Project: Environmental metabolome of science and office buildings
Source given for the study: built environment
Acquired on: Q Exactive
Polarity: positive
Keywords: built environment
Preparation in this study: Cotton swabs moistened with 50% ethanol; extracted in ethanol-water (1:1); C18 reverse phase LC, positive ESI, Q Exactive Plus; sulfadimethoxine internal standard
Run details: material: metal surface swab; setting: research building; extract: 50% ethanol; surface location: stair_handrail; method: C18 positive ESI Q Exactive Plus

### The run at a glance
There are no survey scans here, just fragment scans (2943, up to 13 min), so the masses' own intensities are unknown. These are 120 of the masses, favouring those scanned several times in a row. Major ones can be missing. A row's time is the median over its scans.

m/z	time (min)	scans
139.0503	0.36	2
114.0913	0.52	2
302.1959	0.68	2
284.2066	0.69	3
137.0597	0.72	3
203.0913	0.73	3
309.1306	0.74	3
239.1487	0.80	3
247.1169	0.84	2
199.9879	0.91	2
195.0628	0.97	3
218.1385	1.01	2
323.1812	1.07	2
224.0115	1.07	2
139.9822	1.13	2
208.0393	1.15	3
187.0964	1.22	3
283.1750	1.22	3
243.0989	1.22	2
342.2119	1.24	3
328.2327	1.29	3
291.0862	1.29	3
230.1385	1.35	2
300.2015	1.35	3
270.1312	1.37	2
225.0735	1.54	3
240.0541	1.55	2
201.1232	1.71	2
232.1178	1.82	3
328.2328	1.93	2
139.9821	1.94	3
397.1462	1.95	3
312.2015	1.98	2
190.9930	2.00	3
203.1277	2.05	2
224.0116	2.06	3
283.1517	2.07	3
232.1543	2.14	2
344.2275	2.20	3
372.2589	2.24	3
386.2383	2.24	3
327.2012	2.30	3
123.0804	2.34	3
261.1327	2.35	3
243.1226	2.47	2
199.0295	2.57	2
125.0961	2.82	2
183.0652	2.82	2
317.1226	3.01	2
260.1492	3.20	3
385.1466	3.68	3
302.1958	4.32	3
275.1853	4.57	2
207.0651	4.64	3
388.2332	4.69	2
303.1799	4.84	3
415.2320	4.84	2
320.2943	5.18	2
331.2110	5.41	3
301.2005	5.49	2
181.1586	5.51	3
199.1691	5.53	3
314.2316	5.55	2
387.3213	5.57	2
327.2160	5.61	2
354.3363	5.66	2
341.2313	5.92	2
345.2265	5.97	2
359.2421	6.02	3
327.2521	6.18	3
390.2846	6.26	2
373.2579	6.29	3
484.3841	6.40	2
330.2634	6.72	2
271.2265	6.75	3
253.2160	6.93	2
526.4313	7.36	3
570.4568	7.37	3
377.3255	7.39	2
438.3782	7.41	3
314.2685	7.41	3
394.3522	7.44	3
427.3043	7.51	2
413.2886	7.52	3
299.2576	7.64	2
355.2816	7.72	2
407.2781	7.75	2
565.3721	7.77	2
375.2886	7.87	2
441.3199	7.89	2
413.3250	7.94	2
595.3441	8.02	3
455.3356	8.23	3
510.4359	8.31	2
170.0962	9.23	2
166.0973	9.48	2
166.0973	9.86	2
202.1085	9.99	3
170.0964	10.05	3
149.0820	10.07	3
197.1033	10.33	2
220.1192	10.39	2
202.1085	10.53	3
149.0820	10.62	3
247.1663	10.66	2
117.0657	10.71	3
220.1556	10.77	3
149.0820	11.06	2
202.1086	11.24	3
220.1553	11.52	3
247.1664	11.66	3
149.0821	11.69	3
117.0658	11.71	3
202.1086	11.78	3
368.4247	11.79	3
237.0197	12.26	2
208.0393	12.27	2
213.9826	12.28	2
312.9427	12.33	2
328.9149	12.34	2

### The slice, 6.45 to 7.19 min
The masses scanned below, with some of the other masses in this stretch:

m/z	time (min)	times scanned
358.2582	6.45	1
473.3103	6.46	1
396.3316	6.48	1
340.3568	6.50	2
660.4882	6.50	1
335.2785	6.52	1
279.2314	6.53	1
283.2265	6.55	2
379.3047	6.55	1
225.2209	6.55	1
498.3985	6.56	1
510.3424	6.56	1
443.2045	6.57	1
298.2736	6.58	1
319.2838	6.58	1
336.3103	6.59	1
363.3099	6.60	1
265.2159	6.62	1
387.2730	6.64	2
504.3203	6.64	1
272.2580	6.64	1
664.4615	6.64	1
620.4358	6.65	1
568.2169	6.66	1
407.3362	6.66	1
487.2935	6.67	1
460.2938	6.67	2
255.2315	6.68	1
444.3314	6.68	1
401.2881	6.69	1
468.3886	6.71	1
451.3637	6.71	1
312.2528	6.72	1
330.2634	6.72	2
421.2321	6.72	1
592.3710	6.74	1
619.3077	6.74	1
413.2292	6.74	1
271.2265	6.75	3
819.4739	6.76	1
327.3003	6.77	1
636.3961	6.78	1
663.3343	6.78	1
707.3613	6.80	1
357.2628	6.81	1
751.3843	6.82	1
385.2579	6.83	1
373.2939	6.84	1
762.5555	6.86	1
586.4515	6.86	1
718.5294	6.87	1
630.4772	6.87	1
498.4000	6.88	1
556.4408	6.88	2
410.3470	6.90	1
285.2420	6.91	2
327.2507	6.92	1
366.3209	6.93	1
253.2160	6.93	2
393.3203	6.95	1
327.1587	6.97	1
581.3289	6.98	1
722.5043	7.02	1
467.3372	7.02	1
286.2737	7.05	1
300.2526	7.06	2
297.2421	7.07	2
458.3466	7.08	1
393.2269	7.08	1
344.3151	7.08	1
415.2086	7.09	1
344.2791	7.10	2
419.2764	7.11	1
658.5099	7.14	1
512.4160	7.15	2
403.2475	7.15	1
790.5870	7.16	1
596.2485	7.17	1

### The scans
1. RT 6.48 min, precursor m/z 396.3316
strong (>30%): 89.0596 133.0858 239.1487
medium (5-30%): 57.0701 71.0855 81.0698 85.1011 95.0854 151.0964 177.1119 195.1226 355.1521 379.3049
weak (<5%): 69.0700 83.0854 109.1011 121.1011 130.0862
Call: [M+NH4]+ of C20H42O6; a weak lead is 2-[2-[2-[2-(2-decoxyethoxy)ethoxy]ethoxy]ethoxy]ethanol, CCCCCCCCCCOCCOCCOCCOCCOCCO or something close to it. Class: Organooxygen compounds.
Assigned peaks: 57.0701 = C4H9+; 69.0700 = C5H9+; 71.0855 = C5H11+; 81.0698 = C6H9+; 83.0854 = C6H11+; 85.1011 = C6H13+; 89.0596 = C4H9O2+; 95.0854 = C7H11+; 109.1011 = C8H13+; 133.0858 = C6H13O3+; 151.0964 = C6H15O4+; 177.1119 = C8H17O4+; 195.1226 = C8H19O5+; 239.1487 = C10H23O6+; 379.3049 = C20H43O6+

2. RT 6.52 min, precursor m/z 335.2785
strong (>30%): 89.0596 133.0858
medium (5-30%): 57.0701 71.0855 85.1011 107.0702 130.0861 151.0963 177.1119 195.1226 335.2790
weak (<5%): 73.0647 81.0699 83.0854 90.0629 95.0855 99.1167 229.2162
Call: Ion formula C18H39O5+; adduct and structure open. Class: Organooxygen compounds.
Assigned peaks: 57.0701 = C4H9+; 71.0855 = C5H11+; 85.1011 = C6H13+; 107.0702 = C4H11O3+; 151.0963 = C6H15O4+; 195.1226 = C8H19O5+; 335.2790 = C18H39O5+ (precursor)

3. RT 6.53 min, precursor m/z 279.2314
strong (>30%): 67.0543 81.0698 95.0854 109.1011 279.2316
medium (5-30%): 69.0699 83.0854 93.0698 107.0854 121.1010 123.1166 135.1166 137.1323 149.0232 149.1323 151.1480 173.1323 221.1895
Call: Ion formula C18H31O2+; adduct and structure open. Class: Fatty Acyls.
Assigned peaks: 67.0543 = C5H7+; 69.0699 = C5H9+; 81.0698 = C6H9+; 83.0854 = C6H11+; 93.0698 = C7H9+; 95.0854 = C7H11+; 107.0854 = C8H11+; 109.1011 = C8H13+; 121.1010 = C9H13+; 123.1166 = C9H15+; 135.1166 = C10H15+; 137.1323 = C10H17+; 149.1323 = C11H17+; 151.1480 = C11H19+; 221.1895 = C15H25O+; 279.2316 = C18H31O2+ (precursor)

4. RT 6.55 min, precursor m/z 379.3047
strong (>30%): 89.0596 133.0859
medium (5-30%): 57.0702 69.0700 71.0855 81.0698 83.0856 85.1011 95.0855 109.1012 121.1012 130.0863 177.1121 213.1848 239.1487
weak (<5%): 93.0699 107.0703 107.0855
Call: Appears at about the same time as scan 1, and the two masses fit one molecule, C20H42O6, as [M+NH4]+ there and [M+H]+ here. That would make the ion C20H43O6+.
Assigned peaks: 57.0702 = C4H9+; 69.0700 = C5H9+; 71.0855 = C5H11+; 81.0698 = C6H9+; 83.0856 = C6H11+; 85.1011 = C6H13+; 89.0596 = C4H9O2+; 93.0699 = C7H9+; 95.0855 = C7H11+; 107.0703 = C4H11O3+; 107.0855 = C8H11+; 109.1012 = C8H13+; 121.1012 = C9H13+; 133.0859 = C6H13O3+; 177.1121 = C8H17O4+; 239.1487 = C10H23O6+

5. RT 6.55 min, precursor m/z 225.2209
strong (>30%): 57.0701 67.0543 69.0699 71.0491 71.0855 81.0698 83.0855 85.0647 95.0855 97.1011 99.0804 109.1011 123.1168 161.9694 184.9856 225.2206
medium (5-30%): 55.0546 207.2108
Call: Ion formula C15H29O+; adduct and structure open.
Assigned peaks: 55.0546 = C4H7+; 57.0701 = C4H9+; 67.0543 = C5H7+; 69.0699 = C5H9+; 71.0491 = C4H7O+; 71.0855 = C5H11+; 81.0698 = C6H9+; 83.0855 = C6H11+; 85.0647 = C5H9O+; 95.0855 = C7H11+; 97.1011 = C7H13+; 99.0804 = C6H11O+; 109.1011 = C8H13+; 123.1168 = C9H15+; 207.2108 = C15H27+; 225.2206 = C15H29O+ (precursor)

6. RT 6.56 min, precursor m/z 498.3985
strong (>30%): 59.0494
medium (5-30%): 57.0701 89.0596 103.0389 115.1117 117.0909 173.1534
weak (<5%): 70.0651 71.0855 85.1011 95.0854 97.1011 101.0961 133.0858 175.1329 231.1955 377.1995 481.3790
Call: C25H56NO8+; most likely C25H52O8 as [M+NH4]+. No structure assigned. Class: Organooxygen compounds.
Possible structures for C25H52O8 [M+NH4]+ (probability): CCCCOCC(C)OCC(C)OCC(C)OCC(C)OCC(C)OCC(C)OCC(C)O (36%); CCCCOC(C)COC(C)COC(C)COC(C)COC(C)COC(C)COC(C)CO (7%); CCC(C)OCC(C)OCC(C)OCC(C)OCC(C)OCC(C)OCC(C)OCC(C)O (5%); CC(C)COC(C)COC(C)COC(C)COC(C)COC(C)COC(C)COC(C)CO (4%); something else (48%)
Assigned peaks: 57.0701 = C4H9+; 59.0494 = C3H7O+; 71.0855 = C5H11+; 89.0596 = C4H9O2+; 103.0389 = C4H7O3+; 115.1117 = C7H15O+; 117.0909 = C6H13O2+; 133.0858 = C6H13O3+; 173.1534 = C10H21O2+

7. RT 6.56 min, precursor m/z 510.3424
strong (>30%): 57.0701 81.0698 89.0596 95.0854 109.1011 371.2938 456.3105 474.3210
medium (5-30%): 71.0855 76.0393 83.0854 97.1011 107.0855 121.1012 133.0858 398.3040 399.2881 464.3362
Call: C28H48NO7+; most likely C28H47NO7 as [M+H]+. No structure assigned.
Assigned peaks: 57.0701 = C4H9+; 71.0855 = C5H11+; 76.0393 = C2H6NO2+; 81.0698 = C6H9+; 83.0854 = C6H11+; 95.0854 = C7H11+; 97.1011 = C7H13+; 107.0855 = C8H11+; 109.1011 = C8H13+; 121.1012 = C9H13+; 371.2938 = C25H39O2+; 398.3040 = C26H40NO2+; 399.2881 = C26H39O3+; 456.3105 = C28H42NO4+; 464.3362 = C27H46NO5+; 474.3210 = C28H44NO5+

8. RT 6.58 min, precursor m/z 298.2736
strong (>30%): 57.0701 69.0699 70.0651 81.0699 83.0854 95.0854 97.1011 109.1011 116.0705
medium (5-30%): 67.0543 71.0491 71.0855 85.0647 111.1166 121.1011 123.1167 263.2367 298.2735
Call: Ion formula C18H36NO2+; adduct and structure open.
Assigned peaks: 57.0701 = C4H9+; 67.0543 = C5H7+; 69.0699 = C5H9+; 71.0491 = C4H7O+; 71.0855 = C5H11+; 81.0699 = C6H9+; 83.0854 = C6H11+; 85.0647 = C5H9O+; 95.0854 = C7H11+; 97.1011 = C7H13+; 109.1011 = C8H13+; 111.1166 = C8H15+; 121.1011 = C9H13+; 123.1167 = C9H15+; 263.2367 = C18H31O+; 298.2735 = C18H36NO2+ (precursor)

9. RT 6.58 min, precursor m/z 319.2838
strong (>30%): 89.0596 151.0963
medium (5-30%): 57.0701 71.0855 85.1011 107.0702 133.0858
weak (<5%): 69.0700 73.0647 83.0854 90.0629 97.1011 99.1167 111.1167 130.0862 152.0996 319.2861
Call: Level 2: Triethylene Glycol Monododecyl Ether | C18H38O4 | [M+H]+ | CCCCCCCCCCCCOCCOCCOCCO Branching and double-bond position are not determined by this spectrum.
Assigned peaks: 57.0701 = C4H9+; 71.0855 = C5H11+; 73.0647 = C4H9O+; 85.1011 = C6H13+; 97.1011 = C7H13+; 99.1167 = C7H15+; 107.0702 = C4H11O3+; 151.0963 = C6H15O4+; 319.2861 = C18H39O4+ (precursor)

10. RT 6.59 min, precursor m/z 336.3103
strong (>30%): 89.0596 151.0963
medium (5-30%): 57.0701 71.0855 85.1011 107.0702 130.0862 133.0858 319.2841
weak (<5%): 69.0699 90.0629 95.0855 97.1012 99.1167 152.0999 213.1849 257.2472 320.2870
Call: Appears at about the same time as scan 9, and together they fit one molecule, C18H38O4, as [M+H]+ there and [M+NH4]+ here. [M+NH4]+ of C18H38O4: Triethylene Glycol Monododecyl Ether, CCCCCCCCCCCCOCCOCCOCCO, or an isomer much like it. Class: Organooxygen compounds.
Possible structures for C18H38O4 [M+NH4]+ (probability): Triethylene Glycol Monododecyl Ether, CCCCCCCCCCCCOCCOCCOCCO (35%); 2-[2-[2-(10-methylundecoxy)ethoxy]ethoxy]ethanol, CC(C)CCCCCCCCCOCCOCCOCCO (6%); 2-[2-[2-(3-methylundecoxy)ethoxy]ethoxy]ethanol, CCCCCCCCC(C)CCOCCOCCOCCO (5%); 2-[2-[2-(9-methylundecoxy)ethoxy]ethoxy]ethanol, CCC(C)CCCCCCCCOCCOCCOCCO (4%); 2-[2-[2-(5-methylundecoxy)ethoxy]ethoxy]ethanol, CCCCCCC(C)CCCCOCCOCCOCCO (3%); something else (47%)
Assigned peaks: 57.0701 = C4H9+; 71.0855 = C5H11+; 85.1011 = C6H13+; 107.0702 = C4H11O3+; 151.0963 = C6H15O4+; 319.2841 = C18H39O4+

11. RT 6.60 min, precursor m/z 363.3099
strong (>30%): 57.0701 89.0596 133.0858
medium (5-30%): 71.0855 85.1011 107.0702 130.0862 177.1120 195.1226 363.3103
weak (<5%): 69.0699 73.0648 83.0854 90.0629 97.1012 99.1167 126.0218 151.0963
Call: [M+H]+, C20H42O5, CCCCCCCCCCCCOCCOCCOCCOCCO, 3,6,9,12-Tetraoxatetracosan-1-ol [level 2] Chain isomers are possible.
Assigned peaks: 57.0701 = C4H9+; 69.0699 = C5H9+; 71.0855 = C5H11+; 73.0648 = C4H9O+; 83.0854 = C6H11+; 85.1011 = C6H13+; 97.1012 = C7H13+; 99.1167 = C7H15+; 107.0702 = C4H11O3+; 151.0963 = C6H15O4+; 195.1226 = C8H19O5+; 363.3103 = C20H43O5+ (precursor)

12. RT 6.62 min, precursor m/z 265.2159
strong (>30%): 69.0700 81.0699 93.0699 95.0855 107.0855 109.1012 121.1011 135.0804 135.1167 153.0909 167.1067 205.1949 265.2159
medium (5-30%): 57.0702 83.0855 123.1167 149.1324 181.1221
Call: Ion formula C17H29O2+; adduct and structure open.
Assigned peaks: 57.0702 = C4H9+; 69.0700 = C5H9+; 81.0699 = C6H9+; 83.0855 = C6H11+; 93.0699 = C7H9+; 95.0855 = C7H11+; 107.0855 = C8H11+; 109.1012 = C8H13+; 121.1011 = C9H13+; 123.1167 = C9H15+; 135.0804 = C9H11O+; 135.1167 = C10H15+; 149.1324 = C11H17+; 153.0909 = C9H13O2+; 167.1067 = C10H15O2+; 181.1221 = C11H17O2+; 205.1949 = C15H25+; 265.2159 = C17H29O2+ (precursor)

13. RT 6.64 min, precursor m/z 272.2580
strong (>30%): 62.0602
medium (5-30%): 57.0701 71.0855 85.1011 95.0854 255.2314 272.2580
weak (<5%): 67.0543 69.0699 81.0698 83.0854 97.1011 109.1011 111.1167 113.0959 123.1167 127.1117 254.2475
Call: [M+H]+ of NAE 14:0, C16H33NO2 (rule-based lipid annotation).
Assigned peaks: 57.0701 = C4H9+; 62.0602 = C2H8NO+; 69.0699 = C5H9+; 71.0855 = C5H11+; 81.0698 = C6H9+; 85.1011 = C6H13+; 95.0854 = C7H11+; 109.1011 = C8H13+; 254.2475 = C16H32NO+; 255.2314 = C16H31O2+; 272.2580 = C16H34NO2+ (precursor)

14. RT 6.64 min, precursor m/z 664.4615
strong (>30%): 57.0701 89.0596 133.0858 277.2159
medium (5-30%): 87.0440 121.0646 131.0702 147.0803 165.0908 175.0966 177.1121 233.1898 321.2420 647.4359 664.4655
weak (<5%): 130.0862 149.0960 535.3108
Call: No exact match. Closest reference: Nonoxynol-9, CCCCCCCCCc1ccc(OCCOCCOCCOCCOCCOCCOCCOCCOCCO)cc1 ([M+NH4]+ 634.4525), shifted by +30.0106 (+CH2O). Ion C34H66NO11+, neutral C34H62O11. The link is tentative.
Assigned peaks: 57.0701 = C4H9+; 87.0440 = C4H7O2+; 89.0596 = C4H9O2+; 121.0646 = C8H9O+; 131.0702 = C6H11O3+; 133.0858 = C6H13O3+; 147.0803 = C10H11O+; 149.0960 = C10H13O+; 165.0908 = C10H13O2+; 175.0966 = C8H15O4+; 177.1121 = C8H17O4+; 277.2159 = C18H29O2+; 321.2420 = C20H33O3+; 647.4359 = C34H63O11+; 664.4655 = C34H66NO11+ (precursor)

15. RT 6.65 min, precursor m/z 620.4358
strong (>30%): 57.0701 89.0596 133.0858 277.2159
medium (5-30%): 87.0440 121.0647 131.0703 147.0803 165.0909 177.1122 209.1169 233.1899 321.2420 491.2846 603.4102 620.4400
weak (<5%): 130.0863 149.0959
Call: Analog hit: Nonoxynol-9 | CCCCCCCCCc1ccc(OCCOCCOCCOCCOCCOCCOCCOCCOCCO)cc1 | [M+NH4]+ | delta -14.0157 | -CH2. So [M+NH4]+ of C32H58O10. Reads as one CH2 fewer (demethylated form or lower homolog). The formula is firmer than the structure.
Assigned peaks: 57.0701 = C4H9+; 87.0440 = C4H7O2+; 89.0596 = C4H9O2+; 121.0647 = C8H9O+; 131.0703 = C6H11O3+; 133.0858 = C6H13O3+; 147.0803 = C10H11O+; 149.0959 = C10H13O+; 165.0909 = C10H13O2+; 177.1122 = C8H17O4+; 209.1169 = C12H17O3+; 233.1899 = C16H25O+; 277.2159 = C18H29O2+; 321.2420 = C20H33O3+; 491.2846 = C24H43O10+; 603.4102 = C32H59O10+; 620.4400 = C32H62NO10+ (precursor)

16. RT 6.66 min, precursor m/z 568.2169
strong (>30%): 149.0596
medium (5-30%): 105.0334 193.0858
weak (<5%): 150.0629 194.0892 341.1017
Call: C30H34NO10+; most likely C30H30O10 as [M+NH4]+. No structure assigned.
Possible structures for C30H30O10 [M+NH4]+ (probability): O=C(OCCOCCOC(=O)c1ccccc1C(=O)OCCOCCOC(=O)c1ccccc1)c1ccccc1 (in silico) (19%); something else (81%)
Assigned peaks: 105.0334 = C7H5O+; 149.0596 = C9H9O2+; 193.0858 = C11H13O3+

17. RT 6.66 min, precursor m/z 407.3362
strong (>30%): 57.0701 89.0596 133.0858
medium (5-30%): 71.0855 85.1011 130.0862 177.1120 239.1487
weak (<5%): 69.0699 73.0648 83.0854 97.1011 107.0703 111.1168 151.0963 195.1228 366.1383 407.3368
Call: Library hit: Laureth-5; C22H46O6; [M+H]+; CCCCCCCCCCCCOCCOCCOCCOCCOCCO. Branching and double-bond position are not determined by this spectrum. Compound class: Organic oxygen compounds / Organooxygen compounds.
Assigned peaks: 57.0701 = C4H9+; 69.0699 = C5H9+; 71.0855 = C5H11+; 73.0648 = C4H9O+; 83.0854 = C6H11+; 85.1011 = C6H13+; 97.1011 = C7H13+; 111.1168 = C8H15+; 151.0963 = C6H15O4+; 195.1228 = C8H19O5+; 239.1487 = C10H23O6+; 407.3368 = C22H47O6+ (precursor)

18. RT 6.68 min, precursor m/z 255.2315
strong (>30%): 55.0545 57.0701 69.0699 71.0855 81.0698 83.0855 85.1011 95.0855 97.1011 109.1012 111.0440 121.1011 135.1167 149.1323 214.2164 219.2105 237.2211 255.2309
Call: Appears at about the same time as scan 13, and the two masses fit one molecule, C16H33NO2, as [M+H]+ there and [M+H-NH3]+ here. That would make the ion C16H31O2+.
Assigned peaks: 55.0545 = C4H7+; 57.0701 = C4H9+; 69.0699 = C5H9+; 71.0855 = C5H11+; 81.0698 = C6H9+; 83.0855 = C6H11+; 85.1011 = C6H13+; 95.0855 = C7H11+; 97.1011 = C7H13+; 109.1012 = C8H13+; 121.1011 = C9H13+; 135.1167 = C10H15+; 219.2105 = C16H27+; 237.2211 = C16H29O+; 255.2309 = C16H31O2+ (precursor)

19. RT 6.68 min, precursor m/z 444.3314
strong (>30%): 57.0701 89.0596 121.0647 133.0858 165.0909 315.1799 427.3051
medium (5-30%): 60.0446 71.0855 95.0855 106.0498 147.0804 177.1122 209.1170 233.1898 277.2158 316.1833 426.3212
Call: Ion formula C24H46NO6+; adduct and structure open. Class: Benzene and substituted derivatives.
Assigned peaks: 57.0701 = C4H9+; 71.0855 = C5H11+; 95.0855 = C7H11+; 121.0647 = C8H9O+; 147.0804 = C10H11O+; 165.0909 = C10H13O2+; 209.1170 = C12H17O3+; 233.1898 = C16H25O+; 315.1799 = C16H27O6+; 426.3212 = C24H44NO5+; 427.3051 = C24H43O6+

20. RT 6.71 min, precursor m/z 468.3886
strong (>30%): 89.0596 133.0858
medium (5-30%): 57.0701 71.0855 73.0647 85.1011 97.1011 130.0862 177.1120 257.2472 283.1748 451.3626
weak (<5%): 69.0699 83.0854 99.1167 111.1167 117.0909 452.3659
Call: [M+NH4]+ of C24H50O7; a weak lead is Hexaethylene glycol monododecyl ether, CCCCCCCCCCCCOCCOCCOCCOCCOCCOCCO or something close to it. Class: Organooxygen compounds.
Assigned peaks: 57.0701 = C4H9+; 71.0855 = C5H11+; 73.0647 = C4H9O+; 83.0854 = C6H11+; 85.1011 = C6H13+; 97.1011 = C7H13+; 257.2472 = C16H33O2+; 283.1748 = C12H27O7+; 451.3626 = C24H51O7+

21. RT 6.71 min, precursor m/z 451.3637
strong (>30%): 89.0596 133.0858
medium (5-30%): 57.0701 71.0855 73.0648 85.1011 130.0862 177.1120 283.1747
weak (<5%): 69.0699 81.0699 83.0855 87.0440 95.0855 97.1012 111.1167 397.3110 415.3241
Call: Comes out with scan 20, and together they fit one molecule, C24H50O7, as [M+NH4]+ there and [M+H]+ here. So this ion is probably C24H51O7+.
Assigned peaks: 57.0701 = C4H9+; 69.0699 = C5H9+; 71.0855 = C5H11+; 73.0648 = C4H9O+; 85.1011 = C6H13+; 95.0855 = C7H11+; 97.1012 = C7H13+; 283.1747 = C12H27O7+

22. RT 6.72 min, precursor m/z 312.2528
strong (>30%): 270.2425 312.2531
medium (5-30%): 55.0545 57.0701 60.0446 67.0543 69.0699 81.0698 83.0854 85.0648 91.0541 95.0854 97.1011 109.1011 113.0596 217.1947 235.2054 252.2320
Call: Ion formula C18H34NO3+; adduct and structure open.
Assigned peaks: 55.0545 = C4H7+; 57.0701 = C4H9+; 60.0446 = C2H6NO+; 67.0543 = C5H7+; 69.0699 = C5H9+; 81.0698 = C6H9+; 83.0854 = C6H11+; 85.0648 = C5H9O+; 91.0541 = C7H7+; 95.0854 = C7H11+; 97.1011 = C7H13+; 109.1011 = C8H13+; 113.0596 = C6H9O2+; 217.1947 = C16H25+; 235.2054 = C16H27O+; 252.2320 = C16H30NO+; 270.2425 = C16H32NO2+; 312.2531 = C18H34NO3+ (precursor)

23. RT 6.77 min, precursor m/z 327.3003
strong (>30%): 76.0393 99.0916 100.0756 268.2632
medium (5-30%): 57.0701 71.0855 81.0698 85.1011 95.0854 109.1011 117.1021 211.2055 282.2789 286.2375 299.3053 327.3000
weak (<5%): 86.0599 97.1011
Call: C19H39N2O2+; most likely C19H38N2O2 as [M+H]+. No structure assigned.
Assigned peaks: 57.0701 = C4H9+; 71.0855 = C5H11+; 76.0393 = C2H6NO2+; 81.0698 = C6H9+; 85.1011 = C6H13+; 86.0599 = C4H8NO+; 95.0854 = C7H11+; 97.1011 = C7H13+; 99.0916 = C5H11N2+; 100.0756 = C5H10NO+; 109.1011 = C8H13+; 117.1021 = C5H13N2O+; 211.2055 = C14H27O+; 268.2632 = C17H34NO+; 282.2789 = C18H36NO+; 299.3053 = C18H39N2O+; 327.3000 = C19H39N2O2+ (precursor)

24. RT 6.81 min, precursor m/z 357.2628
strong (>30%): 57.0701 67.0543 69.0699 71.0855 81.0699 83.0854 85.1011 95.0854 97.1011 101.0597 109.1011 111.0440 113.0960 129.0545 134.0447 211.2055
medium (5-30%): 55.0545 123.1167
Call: Ion formula C20H37O5+; adduct and structure open. This ion alone may not settle the call.
Assigned peaks: 55.0545 = C4H7+; 57.0701 = C4H9+; 67.0543 = C5H7+; 69.0699 = C5H9+; 71.0855 = C5H11+; 81.0699 = C6H9+; 83.0854 = C6H11+; 85.1011 = C6H13+; 95.0854 = C7H11+; 97.1011 = C7H13+; 101.0597 = C5H9O2+; 109.1011 = C8H13+; 111.0440 = C6H7O2+; 113.0960 = C7H13O+; 123.1167 = C9H15+; 129.0545 = C6H9O3+; 211.2055 = C14H27O+

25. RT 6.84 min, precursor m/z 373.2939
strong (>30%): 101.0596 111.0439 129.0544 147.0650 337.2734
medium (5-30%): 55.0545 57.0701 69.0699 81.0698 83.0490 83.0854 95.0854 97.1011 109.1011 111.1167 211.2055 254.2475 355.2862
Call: C21H41O5+; most likely C21H40O5 as [M+H]+. No structure assigned.
Assigned peaks: 55.0545 = C4H7+; 57.0701 = C4H9+; 69.0699 = C5H9+; 81.0698 = C6H9+; 83.0490 = C5H7O+; 83.0854 = C6H11+; 95.0854 = C7H11+; 97.1011 = C7H13+; 101.0596 = C5H9O2+; 109.1011 = C8H13+; 111.0439 = C6H7O2+; 111.1167 = C8H15+; 129.0544 = C6H9O3+; 147.0650 = C6H11O4+; 211.2055 = C14H27O+; 337.2734 = C21H37O3+

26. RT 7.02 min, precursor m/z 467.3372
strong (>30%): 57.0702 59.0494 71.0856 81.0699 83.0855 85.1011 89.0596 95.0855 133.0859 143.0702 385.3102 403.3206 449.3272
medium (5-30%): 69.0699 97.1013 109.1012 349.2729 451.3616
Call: Best ion formula, uncertain: C27H47O6+.
Assigned peaks: 57.0702 = C4H9+; 59.0494 = C3H7O+; 69.0699 = C5H9+; 71.0856 = C5H11+; 81.0699 = C6H9+; 83.0855 = C6H11+; 85.1011 = C6H13+; 95.0855 = C7H11+; 97.1013 = C7H13+; 109.1012 = C8H13+; 143.0702 = C7H11O3+; 349.2729 = C22H37O3+; 385.3102 = C26H41O2+; 403.3206 = C26H43O3+; 449.3272 = C27H45O5+

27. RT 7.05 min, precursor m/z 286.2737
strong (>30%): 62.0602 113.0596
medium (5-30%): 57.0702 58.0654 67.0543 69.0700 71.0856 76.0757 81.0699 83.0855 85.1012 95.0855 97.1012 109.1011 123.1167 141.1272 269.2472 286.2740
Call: Fragments are those of a N-acylethanolamine. Mass fits NAE 15:0, C17H35NO2, as [M+H]+.
Assigned peaks: 57.0702 = C4H9+; 58.0654 = C3H8N+; 62.0602 = C2H8NO+; 67.0543 = C5H7+; 69.0700 = C5H9+; 71.0856 = C5H11+; 76.0757 = C3H10NO+; 81.0699 = C6H9+; 83.0855 = C6H11+; 85.1012 = C6H13+; 95.0855 = C7H11+; 97.1012 = C7H13+; 109.1011 = C8H13+; 113.0596 = C6H9O2+; 123.1167 = C9H15+; 141.1272 = C9H17O+; 269.2472 = C17H33O2+; 286.2740 = C17H36NO2+ (precursor)

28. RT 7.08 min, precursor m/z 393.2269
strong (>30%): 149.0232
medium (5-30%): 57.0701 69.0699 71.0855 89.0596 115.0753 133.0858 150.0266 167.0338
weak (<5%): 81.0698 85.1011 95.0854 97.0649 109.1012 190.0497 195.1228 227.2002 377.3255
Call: C22H33O6+; most likely C22H32O6 as [M+H]+. No structure assigned.
Assigned peaks: 57.0701 = C4H9+; 69.0699 = C5H9+; 71.0855 = C5H11+; 85.1011 = C6H13+; 115.0753 = C6H11O2+; 149.0232 = C8H5O3+; 167.0338 = C8H7O4+

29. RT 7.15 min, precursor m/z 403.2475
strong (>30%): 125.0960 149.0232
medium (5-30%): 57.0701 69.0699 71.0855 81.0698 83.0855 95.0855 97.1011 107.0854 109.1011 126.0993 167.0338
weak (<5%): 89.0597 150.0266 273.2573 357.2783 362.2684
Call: C24H35O5+; most likely C24H34O5 as [M+H]+. No structure assigned. Class: Benzene and substituted derivatives.
Assigned peaks: 57.0701 = C4H9+; 69.0699 = C5H9+; 71.0855 = C5H11+; 81.0698 = C6H9+; 83.0855 = C6H11+; 95.0855 = C7H11+; 97.1011 = C7H13+; 107.0854 = C8H11+; 109.1011 = C8H13+; 125.0960 = C8H13O+; 149.0232 = C8H5O3+; 167.0338 = C8H7O4+; 273.2573 = C20H33+

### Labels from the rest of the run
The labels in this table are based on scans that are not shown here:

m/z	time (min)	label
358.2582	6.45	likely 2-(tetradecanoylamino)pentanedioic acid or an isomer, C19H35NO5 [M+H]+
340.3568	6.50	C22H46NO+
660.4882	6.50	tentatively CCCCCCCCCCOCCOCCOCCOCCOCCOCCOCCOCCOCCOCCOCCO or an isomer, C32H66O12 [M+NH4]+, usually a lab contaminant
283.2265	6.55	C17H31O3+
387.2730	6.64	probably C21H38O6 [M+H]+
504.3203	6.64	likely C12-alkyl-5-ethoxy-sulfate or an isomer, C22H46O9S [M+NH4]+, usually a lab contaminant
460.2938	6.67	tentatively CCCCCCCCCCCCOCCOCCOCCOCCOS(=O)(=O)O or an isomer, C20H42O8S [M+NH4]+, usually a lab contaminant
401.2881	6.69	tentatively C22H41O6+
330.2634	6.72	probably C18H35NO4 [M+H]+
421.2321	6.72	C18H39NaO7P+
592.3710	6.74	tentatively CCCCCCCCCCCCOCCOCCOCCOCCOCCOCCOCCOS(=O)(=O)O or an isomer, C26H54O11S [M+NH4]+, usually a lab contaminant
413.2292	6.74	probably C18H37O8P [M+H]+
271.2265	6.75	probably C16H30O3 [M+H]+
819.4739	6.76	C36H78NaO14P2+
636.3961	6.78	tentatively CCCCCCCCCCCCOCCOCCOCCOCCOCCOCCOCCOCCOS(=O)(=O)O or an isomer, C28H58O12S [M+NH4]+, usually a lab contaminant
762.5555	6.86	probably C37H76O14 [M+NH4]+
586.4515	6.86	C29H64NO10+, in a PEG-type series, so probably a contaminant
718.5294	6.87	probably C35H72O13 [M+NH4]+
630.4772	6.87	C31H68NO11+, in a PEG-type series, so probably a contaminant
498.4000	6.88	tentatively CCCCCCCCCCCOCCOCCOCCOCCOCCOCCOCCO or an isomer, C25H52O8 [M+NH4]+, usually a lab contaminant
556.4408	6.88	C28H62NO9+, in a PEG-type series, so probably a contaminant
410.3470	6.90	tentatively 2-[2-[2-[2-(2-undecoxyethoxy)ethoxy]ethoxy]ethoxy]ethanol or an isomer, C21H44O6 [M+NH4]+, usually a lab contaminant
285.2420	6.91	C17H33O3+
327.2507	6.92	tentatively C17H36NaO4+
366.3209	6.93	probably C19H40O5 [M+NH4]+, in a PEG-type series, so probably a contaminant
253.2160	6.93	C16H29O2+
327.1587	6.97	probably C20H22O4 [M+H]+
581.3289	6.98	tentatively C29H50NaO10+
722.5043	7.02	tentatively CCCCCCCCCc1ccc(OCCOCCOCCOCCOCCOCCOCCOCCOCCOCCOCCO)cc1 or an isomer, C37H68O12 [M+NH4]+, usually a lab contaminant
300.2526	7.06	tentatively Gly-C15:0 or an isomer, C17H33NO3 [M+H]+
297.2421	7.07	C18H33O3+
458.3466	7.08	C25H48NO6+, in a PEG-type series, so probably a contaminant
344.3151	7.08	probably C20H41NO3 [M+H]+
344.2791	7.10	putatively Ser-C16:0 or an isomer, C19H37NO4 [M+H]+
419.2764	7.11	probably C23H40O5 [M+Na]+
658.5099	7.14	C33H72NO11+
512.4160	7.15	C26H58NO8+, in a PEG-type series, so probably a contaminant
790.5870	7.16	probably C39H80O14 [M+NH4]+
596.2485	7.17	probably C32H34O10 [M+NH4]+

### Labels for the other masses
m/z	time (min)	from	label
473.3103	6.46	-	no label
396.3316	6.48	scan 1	tentatively 2-[2-[2-[2-(2-decoxyethoxy)ethoxy]ethoxy]ethoxy]ethanol or an isomer, C20H42O6 [M+NH4]+, usually a lab contaminant
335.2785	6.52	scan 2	C18H39O5+
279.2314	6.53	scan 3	C18H31O2+
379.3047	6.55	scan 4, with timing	probably [M+H]+ of the molecule that gives 396.3316 (C20H42O6), usually a lab contaminant
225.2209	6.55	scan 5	C15H29O+
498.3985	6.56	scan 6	probably C25H52O8 [M+NH4]+, in a PEG-type series, so probably a contaminant
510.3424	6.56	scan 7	probably C28H47NO7 [M+H]+
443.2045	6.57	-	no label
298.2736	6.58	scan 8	C18H36NO2+
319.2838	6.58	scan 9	putatively Triethylene Glycol Monododecyl Ether or an isomer, C18H38O4 [M+H]+, usually a lab contaminant
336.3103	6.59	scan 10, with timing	probably [M+NH4]+ of the molecule that gives 319.2838 (putatively Triethylene Glycol Monododecyl Ether or an isomer), usually a lab contaminant
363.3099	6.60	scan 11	putatively 3,6,9,12-Tetraoxatetracosan-1-ol or an isomer, C20H42O5 [M+H]+, usually a lab contaminant
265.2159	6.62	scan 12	C17H29O2+
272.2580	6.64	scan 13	NAE 14:0, C16H33NO2 [M+H]+
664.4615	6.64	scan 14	probably C34H62O11 [M+NH4]+
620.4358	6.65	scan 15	probably C32H58O10 [M+NH4]+, in a PEG-type series, so probably a contaminant
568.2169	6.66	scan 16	probably C30H30O10 [M+NH4]+
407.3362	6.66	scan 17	putatively Laureth-5 or an isomer, C22H46O6 [M+H]+, usually a lab contaminant
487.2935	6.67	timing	probably [M+H]+ of the molecule that gives 504.3203 (likely C12-alkyl-5-ethoxy-sulfate or an isomer), usually a lab contaminant
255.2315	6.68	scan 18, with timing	probably [M+H-NH3]+ of the molecule that gives 272.2580 (NAE 14:0)
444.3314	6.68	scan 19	C24H46NO6+, in a PEG-type series, so probably a contaminant
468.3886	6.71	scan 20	tentatively Hexaethylene glycol monododecyl ether or an isomer, C24H50O7 [M+NH4]+, usually a lab contaminant
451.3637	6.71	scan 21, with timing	probably [M+H]+ of the molecule that gives 468.3886 (tentatively Hexaethylene glycol monododecyl ether or an isomer), usually a lab contaminant
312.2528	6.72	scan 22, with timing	probably [M+H-H2O]+ of the molecule that gives 330.2634 (C18H35NO4)
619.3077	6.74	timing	probably [M+2Na-H]+ of the molecule that gives 592.3710 (tentatively CCCCCCCCCCCCOCCOCCOCCOCCOCCOCCOCCOS(=O)(=O)O or an isomer), usually a lab contaminant
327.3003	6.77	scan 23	probably C19H38N2O2 [M+H]+
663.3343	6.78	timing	probably [M+2Na-H]+ of the molecule that gives 636.3961 (C28H58O12S), usually a lab contaminant
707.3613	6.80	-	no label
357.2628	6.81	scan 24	probably C20H37O5+
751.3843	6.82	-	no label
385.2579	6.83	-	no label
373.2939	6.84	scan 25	probably C21H40O5 [M+H]+
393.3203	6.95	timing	probably [M+H]+ of the molecule that gives 410.3470 (C21H44O6), usually a lab contaminant
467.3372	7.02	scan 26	tentatively C27H47O6+
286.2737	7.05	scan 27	NAE 15:0, C17H35NO2 [M+H]+
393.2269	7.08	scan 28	probably C22H32O6 [M+H]+
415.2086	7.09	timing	probably [M+Na]+ of the molecule that gives 393.2269 (C22H32O6)
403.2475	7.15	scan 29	probably C24H34O5 [M+H]+

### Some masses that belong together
- At 6.48 min, 2 masses probably come from one molecule, tentatively 2-[2-[2-[2-(2-decoxyethoxy)ethoxy]ethoxy]ethoxy]ethanol or an isomer (C20H42O6), usually a lab contaminant: 396.3316 [M+NH4]+ and 379.3047 [M+H]+.
- At 6.58 min, 2 masses probably come from one molecule, putatively Triethylene Glycol Monododecyl Ether or an isomer (C18H38O4), usually a lab contaminant: 319.2838 [M+H]+ and 336.3103 [M+NH4]+.
- At 6.64 min, 2 masses probably come from one molecule, likely C12-alkyl-5-ethoxy-sulfate or an isomer (C22H46O9S), usually a lab contaminant: 504.3203 [M+NH4]+ and 487.2935 [M+H]+.
- At 6.64 min, 2 masses probably come from one molecule, NAE 14:0 (C16H33NO2): 272.2580 [M+H]+ and 255.2315 [M+H-NH3]+.
- At 6.71 min, 2 masses probably come from one molecule, tentatively Hexaethylene glycol monododecyl ether or an isomer (C24H50O7), usually a lab contaminant: 468.3886 [M+NH4]+ and 451.3637 [M+H]+.
- At 6.72 min, 2 masses probably come from one molecule, C18H35NO4: 330.2634 [M+H]+ and 312.2528 [M+H-H2O]+.
- At 6.74 min, 2 masses probably come from one molecule, tentatively CCCCCCCCCCCCOCCOCCOCCOCCOCCOCCOCCOS(=O)(=O)O or an isomer (C26H54O11S), usually a lab contaminant: 592.3710 [M+NH4]+ and 619.3077 [M+2Na-H]+.
- At 6.78 min, 2 masses probably come from one molecule, tentatively CCCCCCCCCCCCOCCOCCOCCOCCOCCOCCOCCOCCOS(=O)(=O)O or an isomer (C28H58O12S), usually a lab contaminant: 636.3961 [M+NH4]+ and 663.3343 [M+2Na-H]+.
- At 6.90 min, 2 masses probably come from one molecule, tentatively 2-[2-[2-[2-(2-undecoxyethoxy)ethoxy]ethoxy]ethoxy]ethanol or an isomer (C21H44O6), usually a lab contaminant: 410.3470 [M+NH4]+ and 393.3203 [M+H]+.
- At 7.08 min, 2 masses probably come from one molecule, C22H32O6: 393.2269 [M+H]+ and 415.2086 [M+Na]+.